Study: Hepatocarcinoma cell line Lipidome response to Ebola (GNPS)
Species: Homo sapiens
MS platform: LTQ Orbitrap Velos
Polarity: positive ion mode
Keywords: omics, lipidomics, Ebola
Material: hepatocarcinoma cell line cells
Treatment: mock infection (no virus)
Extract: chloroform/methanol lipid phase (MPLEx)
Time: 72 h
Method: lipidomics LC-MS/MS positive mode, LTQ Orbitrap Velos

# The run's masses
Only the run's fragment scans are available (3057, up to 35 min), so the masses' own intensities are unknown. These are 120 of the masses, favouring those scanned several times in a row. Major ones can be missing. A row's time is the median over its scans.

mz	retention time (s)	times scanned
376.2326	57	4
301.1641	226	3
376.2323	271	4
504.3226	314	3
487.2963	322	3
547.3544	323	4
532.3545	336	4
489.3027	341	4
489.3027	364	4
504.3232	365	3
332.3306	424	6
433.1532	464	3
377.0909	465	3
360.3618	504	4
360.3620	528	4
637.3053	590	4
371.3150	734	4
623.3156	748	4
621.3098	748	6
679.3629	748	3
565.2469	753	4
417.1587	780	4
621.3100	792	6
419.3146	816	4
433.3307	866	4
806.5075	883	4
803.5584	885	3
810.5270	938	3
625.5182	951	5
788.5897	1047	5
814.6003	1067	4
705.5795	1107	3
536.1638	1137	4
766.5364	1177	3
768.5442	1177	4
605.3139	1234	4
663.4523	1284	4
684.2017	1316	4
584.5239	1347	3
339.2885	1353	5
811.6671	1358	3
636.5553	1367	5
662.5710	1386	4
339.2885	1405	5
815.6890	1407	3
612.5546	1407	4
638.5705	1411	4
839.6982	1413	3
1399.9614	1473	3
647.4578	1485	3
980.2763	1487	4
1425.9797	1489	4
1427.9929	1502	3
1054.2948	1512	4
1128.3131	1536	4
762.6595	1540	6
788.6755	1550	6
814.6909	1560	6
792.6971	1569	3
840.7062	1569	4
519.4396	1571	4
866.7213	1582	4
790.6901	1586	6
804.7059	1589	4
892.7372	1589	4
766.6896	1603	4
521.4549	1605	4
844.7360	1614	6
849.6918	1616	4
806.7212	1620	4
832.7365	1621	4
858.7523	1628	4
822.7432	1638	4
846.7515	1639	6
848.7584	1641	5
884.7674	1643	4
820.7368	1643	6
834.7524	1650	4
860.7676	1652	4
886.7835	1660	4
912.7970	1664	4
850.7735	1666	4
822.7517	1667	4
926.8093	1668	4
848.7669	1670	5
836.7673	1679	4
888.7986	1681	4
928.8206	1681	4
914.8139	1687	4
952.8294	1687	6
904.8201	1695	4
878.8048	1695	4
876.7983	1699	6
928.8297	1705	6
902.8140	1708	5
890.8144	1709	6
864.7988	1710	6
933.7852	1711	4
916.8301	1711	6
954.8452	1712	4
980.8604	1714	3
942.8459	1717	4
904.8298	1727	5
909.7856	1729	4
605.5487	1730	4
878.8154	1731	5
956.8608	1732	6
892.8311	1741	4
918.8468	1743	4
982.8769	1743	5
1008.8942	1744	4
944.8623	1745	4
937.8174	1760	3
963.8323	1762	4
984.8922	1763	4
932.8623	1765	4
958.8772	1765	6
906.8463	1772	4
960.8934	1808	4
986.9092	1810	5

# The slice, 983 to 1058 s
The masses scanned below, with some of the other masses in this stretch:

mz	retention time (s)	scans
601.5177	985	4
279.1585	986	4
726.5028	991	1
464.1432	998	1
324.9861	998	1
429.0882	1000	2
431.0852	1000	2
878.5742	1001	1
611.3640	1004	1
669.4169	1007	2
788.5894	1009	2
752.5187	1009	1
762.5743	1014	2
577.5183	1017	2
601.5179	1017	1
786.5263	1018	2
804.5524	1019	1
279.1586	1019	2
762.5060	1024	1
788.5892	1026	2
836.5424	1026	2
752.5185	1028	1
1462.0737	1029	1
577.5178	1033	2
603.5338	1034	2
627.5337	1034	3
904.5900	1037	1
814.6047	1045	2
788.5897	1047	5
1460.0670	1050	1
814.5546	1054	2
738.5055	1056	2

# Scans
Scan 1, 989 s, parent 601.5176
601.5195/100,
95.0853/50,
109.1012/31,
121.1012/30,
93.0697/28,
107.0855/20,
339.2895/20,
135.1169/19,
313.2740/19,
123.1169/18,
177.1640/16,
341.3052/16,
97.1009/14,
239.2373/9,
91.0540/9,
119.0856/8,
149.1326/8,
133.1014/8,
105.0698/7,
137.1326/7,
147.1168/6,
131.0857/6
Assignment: Ion formula probably C39H69O4+.
Peaks:
- 91.0540 C7H7+
- 93.0697 C7H9+
- 95.0853 C7H11+
- 97.1009 C7H13+
- 105.0698 C8H9+
- 107.0855 C8H11+
- 109.1012 C8H13+
- 119.0856 C9H11+
- 121.1012 C9H13+
- 123.1169 C9H15+
- 131.0857 C10H11+
- 133.1014 C10H13+
- 135.1169 C10H15+
- 137.1326 C10H17+
- 147.1168 C11H15+
- 149.1326 C11H17+
- 177.1640 C13H21+
- 239.2373 C16H31O+
- 313.2740 C19H37O3+
- 339.2895 C21H39O3+
- 341.3052 C21H41O3+
- 601.5195 precursor

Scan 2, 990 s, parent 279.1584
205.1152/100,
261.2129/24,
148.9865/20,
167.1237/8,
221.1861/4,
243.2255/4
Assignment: The ion is C16H23O4+. This scan alone may not settle the call. Some main peaks are unassigned, so the spectrum may be mixed.

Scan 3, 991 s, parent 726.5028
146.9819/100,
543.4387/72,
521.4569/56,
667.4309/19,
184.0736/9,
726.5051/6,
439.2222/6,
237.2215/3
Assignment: Ion C38H74NNaO8P+, likely [M+Na]+ of C38H74NO8P; structure open.
Peaks:
- 146.9819 C2H5NaO4P+
- 439.2222 C21H37NaO6P+
- 521.4569 C33H61O4+
- 667.4309 C35H65NaO8P+ (C3H9N lost)
- 726.5051 precursor

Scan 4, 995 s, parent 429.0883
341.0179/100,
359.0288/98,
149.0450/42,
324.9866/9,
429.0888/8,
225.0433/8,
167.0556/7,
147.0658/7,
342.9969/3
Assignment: Reads as siloxane background ion.

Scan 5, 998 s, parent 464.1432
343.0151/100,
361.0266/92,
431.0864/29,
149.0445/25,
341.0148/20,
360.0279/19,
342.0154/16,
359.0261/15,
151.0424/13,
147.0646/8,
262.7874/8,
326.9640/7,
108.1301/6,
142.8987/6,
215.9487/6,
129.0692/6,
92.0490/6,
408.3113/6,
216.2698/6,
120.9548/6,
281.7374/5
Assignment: By mass alone: 149.0445 C5H9O5+, 129.0692 C10H9+, 92.0490 C6H6N+.

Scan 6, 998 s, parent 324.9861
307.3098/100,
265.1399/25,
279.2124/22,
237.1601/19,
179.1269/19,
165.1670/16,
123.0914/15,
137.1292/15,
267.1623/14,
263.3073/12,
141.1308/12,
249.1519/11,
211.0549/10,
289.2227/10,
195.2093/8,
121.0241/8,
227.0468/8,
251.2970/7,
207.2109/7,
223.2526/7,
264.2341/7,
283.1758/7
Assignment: By mass alone: 123.0914 C7H11N2+.

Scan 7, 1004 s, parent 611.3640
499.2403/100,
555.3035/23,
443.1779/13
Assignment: Ion formula probably C40H52O3P+. Class: Benzene and substituted derivatives.
Structure candidates for C40H51O3P [M+H]+, most likely first:
- 0.10 CC(C)(C)c1ccc(OP(Oc2ccc(-c3ccccc3)cc2)Oc2ccc(C(C)(C)C)cc2C(C)(C)C)c(C(C)(C)C)c1 (in silico)
- 0.90 none of these
Peaks:
- 443.1779 C28H28O3P+ (C12H24 lost)
- 499.2403 C32H36O3P+ (C8H16 lost)
- 555.3035 C36H44O3P+ (C4H8 lost)

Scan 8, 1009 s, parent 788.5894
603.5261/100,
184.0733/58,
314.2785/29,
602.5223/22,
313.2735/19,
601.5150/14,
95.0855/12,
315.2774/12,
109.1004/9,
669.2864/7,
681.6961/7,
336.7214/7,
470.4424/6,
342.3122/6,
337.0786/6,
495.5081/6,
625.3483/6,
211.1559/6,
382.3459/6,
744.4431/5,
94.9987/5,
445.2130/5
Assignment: By mass alone: 109.1004 C8H13+, 95.0855 C7H11+.

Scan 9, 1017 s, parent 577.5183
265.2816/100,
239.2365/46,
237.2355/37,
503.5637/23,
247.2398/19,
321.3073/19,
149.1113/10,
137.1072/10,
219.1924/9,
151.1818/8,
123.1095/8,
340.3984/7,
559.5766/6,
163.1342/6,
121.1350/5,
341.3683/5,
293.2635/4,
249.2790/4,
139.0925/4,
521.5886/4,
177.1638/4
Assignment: Ion formula probably C37H69O4+.

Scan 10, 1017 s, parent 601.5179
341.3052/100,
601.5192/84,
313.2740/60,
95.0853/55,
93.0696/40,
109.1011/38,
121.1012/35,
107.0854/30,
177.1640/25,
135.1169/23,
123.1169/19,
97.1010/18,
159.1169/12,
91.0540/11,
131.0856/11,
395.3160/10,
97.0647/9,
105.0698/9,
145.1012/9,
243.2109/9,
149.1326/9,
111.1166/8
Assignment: Ion formula probably C39H69O4+.
Peaks:
- 91.0540 C7H7+
- 93.0696 C7H9+
- 95.0853 C7H11+
- 97.0647 C6H9O+
- 97.1010 C7H13+
- 105.0698 C8H9+
- 107.0854 C8H11+
- 109.1011 C8H13+
- 111.1166 C8H15+
- 121.1012 C9H13+
- 123.1169 C9H15+
- 131.0856 C10H11+
- 135.1169 C10H15+
- 145.1012 C11H13+
- 149.1326 C11H17+
- 159.1169 C12H15+
- 177.1640 C13H21+
- 243.2109 C18H27+
- 313.2740 C19H37O3+
- 341.3052 C21H41O3+
- 395.3160 C24H43O4+
- 601.5192 precursor

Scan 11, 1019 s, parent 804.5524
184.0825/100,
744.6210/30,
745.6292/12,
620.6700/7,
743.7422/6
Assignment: The ion is C46H79NO8P+. This scan alone may not settle the call.

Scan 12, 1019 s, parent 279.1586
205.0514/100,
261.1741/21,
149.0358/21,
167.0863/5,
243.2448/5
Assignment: The ion is C16H23O4+. This scan alone may not settle the call. Some main peaks are unassigned, so the spectrum may be mixed.

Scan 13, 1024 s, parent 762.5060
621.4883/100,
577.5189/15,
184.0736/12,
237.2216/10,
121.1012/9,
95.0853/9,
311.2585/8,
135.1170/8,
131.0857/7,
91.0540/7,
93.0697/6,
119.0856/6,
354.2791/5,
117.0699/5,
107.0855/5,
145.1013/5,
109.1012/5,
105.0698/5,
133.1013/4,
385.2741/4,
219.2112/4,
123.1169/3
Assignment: The ion is C43H73NO8P+. Class: Glycerophospholipids.
Peaks:
- 91.0540 C7H7+
- 93.0697 C7H9+
- 95.0853 C7H11+
- 105.0698 C8H9+
- 107.0855 C8H11+
- 109.1012 C8H13+
- 117.0699 C9H9+
- 119.0856 C9H11+
- 121.1012 C9H13+
- 131.0857 C10H11+
- 133.1013 C10H13+
- 135.1170 C10H15+
- 145.1013 C11H13+
- 184.0736 C5H15NO4P+
- 237.2216 C16H29O+
- 311.2585 C19H35O3+
- 354.2791 C24H36NO+
- 577.5189 C37H69O4+ (C6H4NO4P lost)
- 621.4883 C41H65O4+ (C2H8NO4P lost)

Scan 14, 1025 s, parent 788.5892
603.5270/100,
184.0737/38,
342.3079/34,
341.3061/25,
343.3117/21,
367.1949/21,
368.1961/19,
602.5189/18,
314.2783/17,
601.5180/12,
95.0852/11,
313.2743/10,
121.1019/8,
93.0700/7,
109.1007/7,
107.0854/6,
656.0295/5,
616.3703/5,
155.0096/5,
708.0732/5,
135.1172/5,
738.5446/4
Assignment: By mass alone: 109.1007 C8H13+, 107.0854 C8H11+, 95.0852 C7H11+, 93.0700 C7H9+.

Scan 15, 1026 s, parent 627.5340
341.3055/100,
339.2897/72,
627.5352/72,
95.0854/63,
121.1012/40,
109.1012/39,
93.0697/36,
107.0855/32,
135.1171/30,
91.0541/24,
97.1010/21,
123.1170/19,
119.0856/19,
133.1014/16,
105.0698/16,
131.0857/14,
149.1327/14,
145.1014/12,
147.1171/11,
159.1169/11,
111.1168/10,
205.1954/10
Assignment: Ion formula probably C41H71O4+.
Peaks:
- 91.0541 C7H7+
- 93.0697 C7H9+
- 95.0854 C7H11+
- 97.1010 C7H13+
- 105.0698 C8H9+
- 107.0855 C8H11+
- 109.1012 C8H13+
- 111.1168 C8H15+
- 119.0856 C9H11+
- 121.1012 C9H13+
- 123.1170 C9H15+
- 131.0857 C10H11+
- 133.1014 C10H13+
- 135.1171 C10H15+
- 145.1014 C11H13+
- 147.1171 C11H15+
- 149.1327 C11H17+
- 159.1169 C12H15+
- 205.1954 C15H25+
- 339.2897 C21H39O3+
- 341.3055 C21H41O3+
- 627.5352 precursor

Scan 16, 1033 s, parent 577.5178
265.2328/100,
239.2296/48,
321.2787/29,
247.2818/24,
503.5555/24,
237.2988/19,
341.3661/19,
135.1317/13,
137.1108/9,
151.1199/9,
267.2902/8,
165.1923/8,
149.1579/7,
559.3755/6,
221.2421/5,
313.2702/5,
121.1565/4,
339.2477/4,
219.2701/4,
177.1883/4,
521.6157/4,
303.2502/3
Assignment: The ion is C37H69O4+. This scan alone may not settle the call. Some main peaks are unassigned, so the spectrum may be mixed.

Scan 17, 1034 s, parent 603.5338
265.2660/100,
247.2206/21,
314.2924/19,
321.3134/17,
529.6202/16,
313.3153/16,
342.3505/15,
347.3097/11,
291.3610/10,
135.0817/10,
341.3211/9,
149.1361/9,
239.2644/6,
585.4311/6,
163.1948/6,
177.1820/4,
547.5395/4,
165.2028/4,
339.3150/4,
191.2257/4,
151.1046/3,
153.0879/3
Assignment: Ion formula probably C39H71O4+. Some main peaks are unassigned, so the spectrum may be mixed.

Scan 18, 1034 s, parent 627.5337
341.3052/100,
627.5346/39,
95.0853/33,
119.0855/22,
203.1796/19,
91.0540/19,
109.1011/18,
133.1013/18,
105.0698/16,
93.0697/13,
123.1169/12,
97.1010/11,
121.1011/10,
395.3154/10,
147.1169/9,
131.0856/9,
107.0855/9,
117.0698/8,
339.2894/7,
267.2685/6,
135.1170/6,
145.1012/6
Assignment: Ion formula probably C41H71O4+.
Peaks:
- 91.0540 C7H7+
- 93.0697 C7H9+
- 95.0853 C7H11+
- 97.1010 C7H13+
- 105.0698 C8H9+
- 107.0855 C8H11+
- 109.1011 C8H13+
- 117.0698 C9H9+
- 119.0855 C9H11+
- 121.1011 C9H13+
- 123.1169 C9H15+
- 131.0856 C10H11+
- 133.1013 C10H13+
- 135.1170 C10H15+
- 145.1012 C11H13+
- 147.1169 C11H15+
- 203.1796 C15H23+
- 267.2685 C18H35O+
- 339.2894 C21H39O3+
- 341.3052 C21H41O3+
- 395.3154 C24H43O4+
- 627.5346 precursor

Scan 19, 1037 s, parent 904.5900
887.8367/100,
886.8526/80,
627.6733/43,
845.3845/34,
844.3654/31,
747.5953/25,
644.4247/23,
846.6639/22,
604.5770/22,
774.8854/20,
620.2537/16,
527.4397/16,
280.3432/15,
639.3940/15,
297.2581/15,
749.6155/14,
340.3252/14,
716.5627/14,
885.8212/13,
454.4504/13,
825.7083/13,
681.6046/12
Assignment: Ion formula probably C47H87NO13P+.

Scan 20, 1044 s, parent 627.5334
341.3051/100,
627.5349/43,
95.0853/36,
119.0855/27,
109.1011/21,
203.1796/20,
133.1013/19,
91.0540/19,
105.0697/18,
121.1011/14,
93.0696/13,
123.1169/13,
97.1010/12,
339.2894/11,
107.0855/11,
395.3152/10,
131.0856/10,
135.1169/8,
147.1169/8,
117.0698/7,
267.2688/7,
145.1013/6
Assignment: Ion formula probably C41H71O4+.
Peaks:
- 91.0540 C7H7+
- 93.0696 C7H9+
- 95.0853 C7H11+
- 97.1010 C7H13+
- 105.0697 C8H9+
- 107.0855 C8H11+
- 109.1011 C8H13+
- 117.0698 C9H9+
- 119.0855 C9H11+
- 121.1011 C9H13+
- 123.1169 C9H15+
- 131.0856 C10H11+
- 133.1013 C10H13+
- 135.1169 C10H15+
- 145.1013 C11H13+
- 147.1169 C11H15+
- 203.1796 C15H23+
- 267.2688 C18H35O+
- 339.2894 C21H39O3+
- 341.3051 C21H41O3+
- 395.3152 C24H43O4+
- 627.5349 precursor

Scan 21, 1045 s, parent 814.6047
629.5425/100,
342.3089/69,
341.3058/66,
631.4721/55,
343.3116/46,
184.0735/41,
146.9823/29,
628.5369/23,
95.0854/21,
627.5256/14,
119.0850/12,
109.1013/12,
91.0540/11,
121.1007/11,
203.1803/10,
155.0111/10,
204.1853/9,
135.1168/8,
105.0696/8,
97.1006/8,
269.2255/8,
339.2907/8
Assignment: By mass alone: 135.1168 C10H15+, 121.1007 C9H13+, 119.0850 C9H11+, 109.1013 C8H13+, 105.0696 C8H9+, 97.1006 C7H13+, 95.0854 C7H11+, 91.0540 C7H7+.

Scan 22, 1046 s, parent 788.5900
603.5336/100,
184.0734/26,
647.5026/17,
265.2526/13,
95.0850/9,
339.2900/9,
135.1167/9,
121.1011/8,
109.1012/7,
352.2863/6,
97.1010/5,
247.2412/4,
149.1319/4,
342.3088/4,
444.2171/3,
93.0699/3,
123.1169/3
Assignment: By mass alone: 135.1167 C10H15+, 121.1011 C9H13+, 109.1012 C8H13+, 95.0850 C7H11+.

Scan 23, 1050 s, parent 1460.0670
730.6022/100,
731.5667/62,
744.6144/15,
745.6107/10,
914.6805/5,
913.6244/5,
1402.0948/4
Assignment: Ion formula probably C80H153N2O16P2+. This ion alone may not settle the call. Some main peaks are unassigned, so the spectrum may be mixed.

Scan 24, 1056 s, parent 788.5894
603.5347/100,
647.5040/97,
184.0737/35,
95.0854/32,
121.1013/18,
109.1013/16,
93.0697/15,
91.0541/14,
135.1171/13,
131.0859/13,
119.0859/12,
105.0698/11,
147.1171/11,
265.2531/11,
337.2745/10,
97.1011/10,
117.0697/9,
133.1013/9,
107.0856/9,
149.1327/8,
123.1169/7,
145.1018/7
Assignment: By mass alone: 149.1327 C11H17+, 147.1171 C11H15+, 145.1018 C11H13+, 135.1171 C10H15+, 133.1013 C10H13+, 131.0859 C10H11+, 123.1169 C9H15+, 121.1013 C9H13+, 119.0859 C9H11+, 117.0697 C9H9+, 109.1013 C8H13+, 107.0856 C8H11+, 105.0698 C8H9+, 97.1011 C7H13+, 95.0854 C7H11+, 93.0697 C7H9+, 91.0541 C7H7+.

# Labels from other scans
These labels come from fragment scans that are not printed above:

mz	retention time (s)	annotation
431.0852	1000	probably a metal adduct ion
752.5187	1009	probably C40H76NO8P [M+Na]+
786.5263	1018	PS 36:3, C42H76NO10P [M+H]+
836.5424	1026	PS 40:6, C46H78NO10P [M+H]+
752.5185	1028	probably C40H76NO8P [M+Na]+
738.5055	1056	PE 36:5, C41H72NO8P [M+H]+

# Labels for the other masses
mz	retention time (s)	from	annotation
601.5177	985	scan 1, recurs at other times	tentatively C39H69O4+ (perhaps background, or a peak's tail)
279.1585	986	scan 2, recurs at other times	probably C16H23O4+ (the spectrum may be mixed) (perhaps background, or a peak's tail)
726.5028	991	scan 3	probably C38H74NO8P [M+Na]+
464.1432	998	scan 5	unknown
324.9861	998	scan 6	unknown
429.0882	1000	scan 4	probably a siloxane background ion
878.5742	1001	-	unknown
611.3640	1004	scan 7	tentatively C40H52O3P+
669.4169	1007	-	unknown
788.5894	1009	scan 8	unknown
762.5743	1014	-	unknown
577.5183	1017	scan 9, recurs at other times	tentatively C37H69O4+ (perhaps background, or a peak's tail)
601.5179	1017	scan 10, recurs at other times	tentatively C39H69O4+ (perhaps background, or a peak's tail)
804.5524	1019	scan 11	probably C46H79NO8P+
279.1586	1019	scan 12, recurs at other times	probably C16H23O4+ (the spectrum may be mixed) (perhaps background, or a peak's tail)
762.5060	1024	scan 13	C43H73NO8P+
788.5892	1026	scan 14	unknown
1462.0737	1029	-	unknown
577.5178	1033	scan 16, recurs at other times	probably C37H69O4+ (the spectrum may be mixed) (perhaps background, or a peak's tail)
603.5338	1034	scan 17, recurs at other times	tentatively C39H71O4+ (the spectrum may be mixed) (perhaps background, or a peak's tail)
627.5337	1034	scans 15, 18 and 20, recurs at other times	tentatively C41H71O4+ (perhaps background, or a peak's tail)
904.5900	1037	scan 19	tentatively C47H87NO13P+
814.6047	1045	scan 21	unknown
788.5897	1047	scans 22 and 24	unknown
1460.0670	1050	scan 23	tentatively C80H153N2O16P2+ (the spectrum may be mixed)
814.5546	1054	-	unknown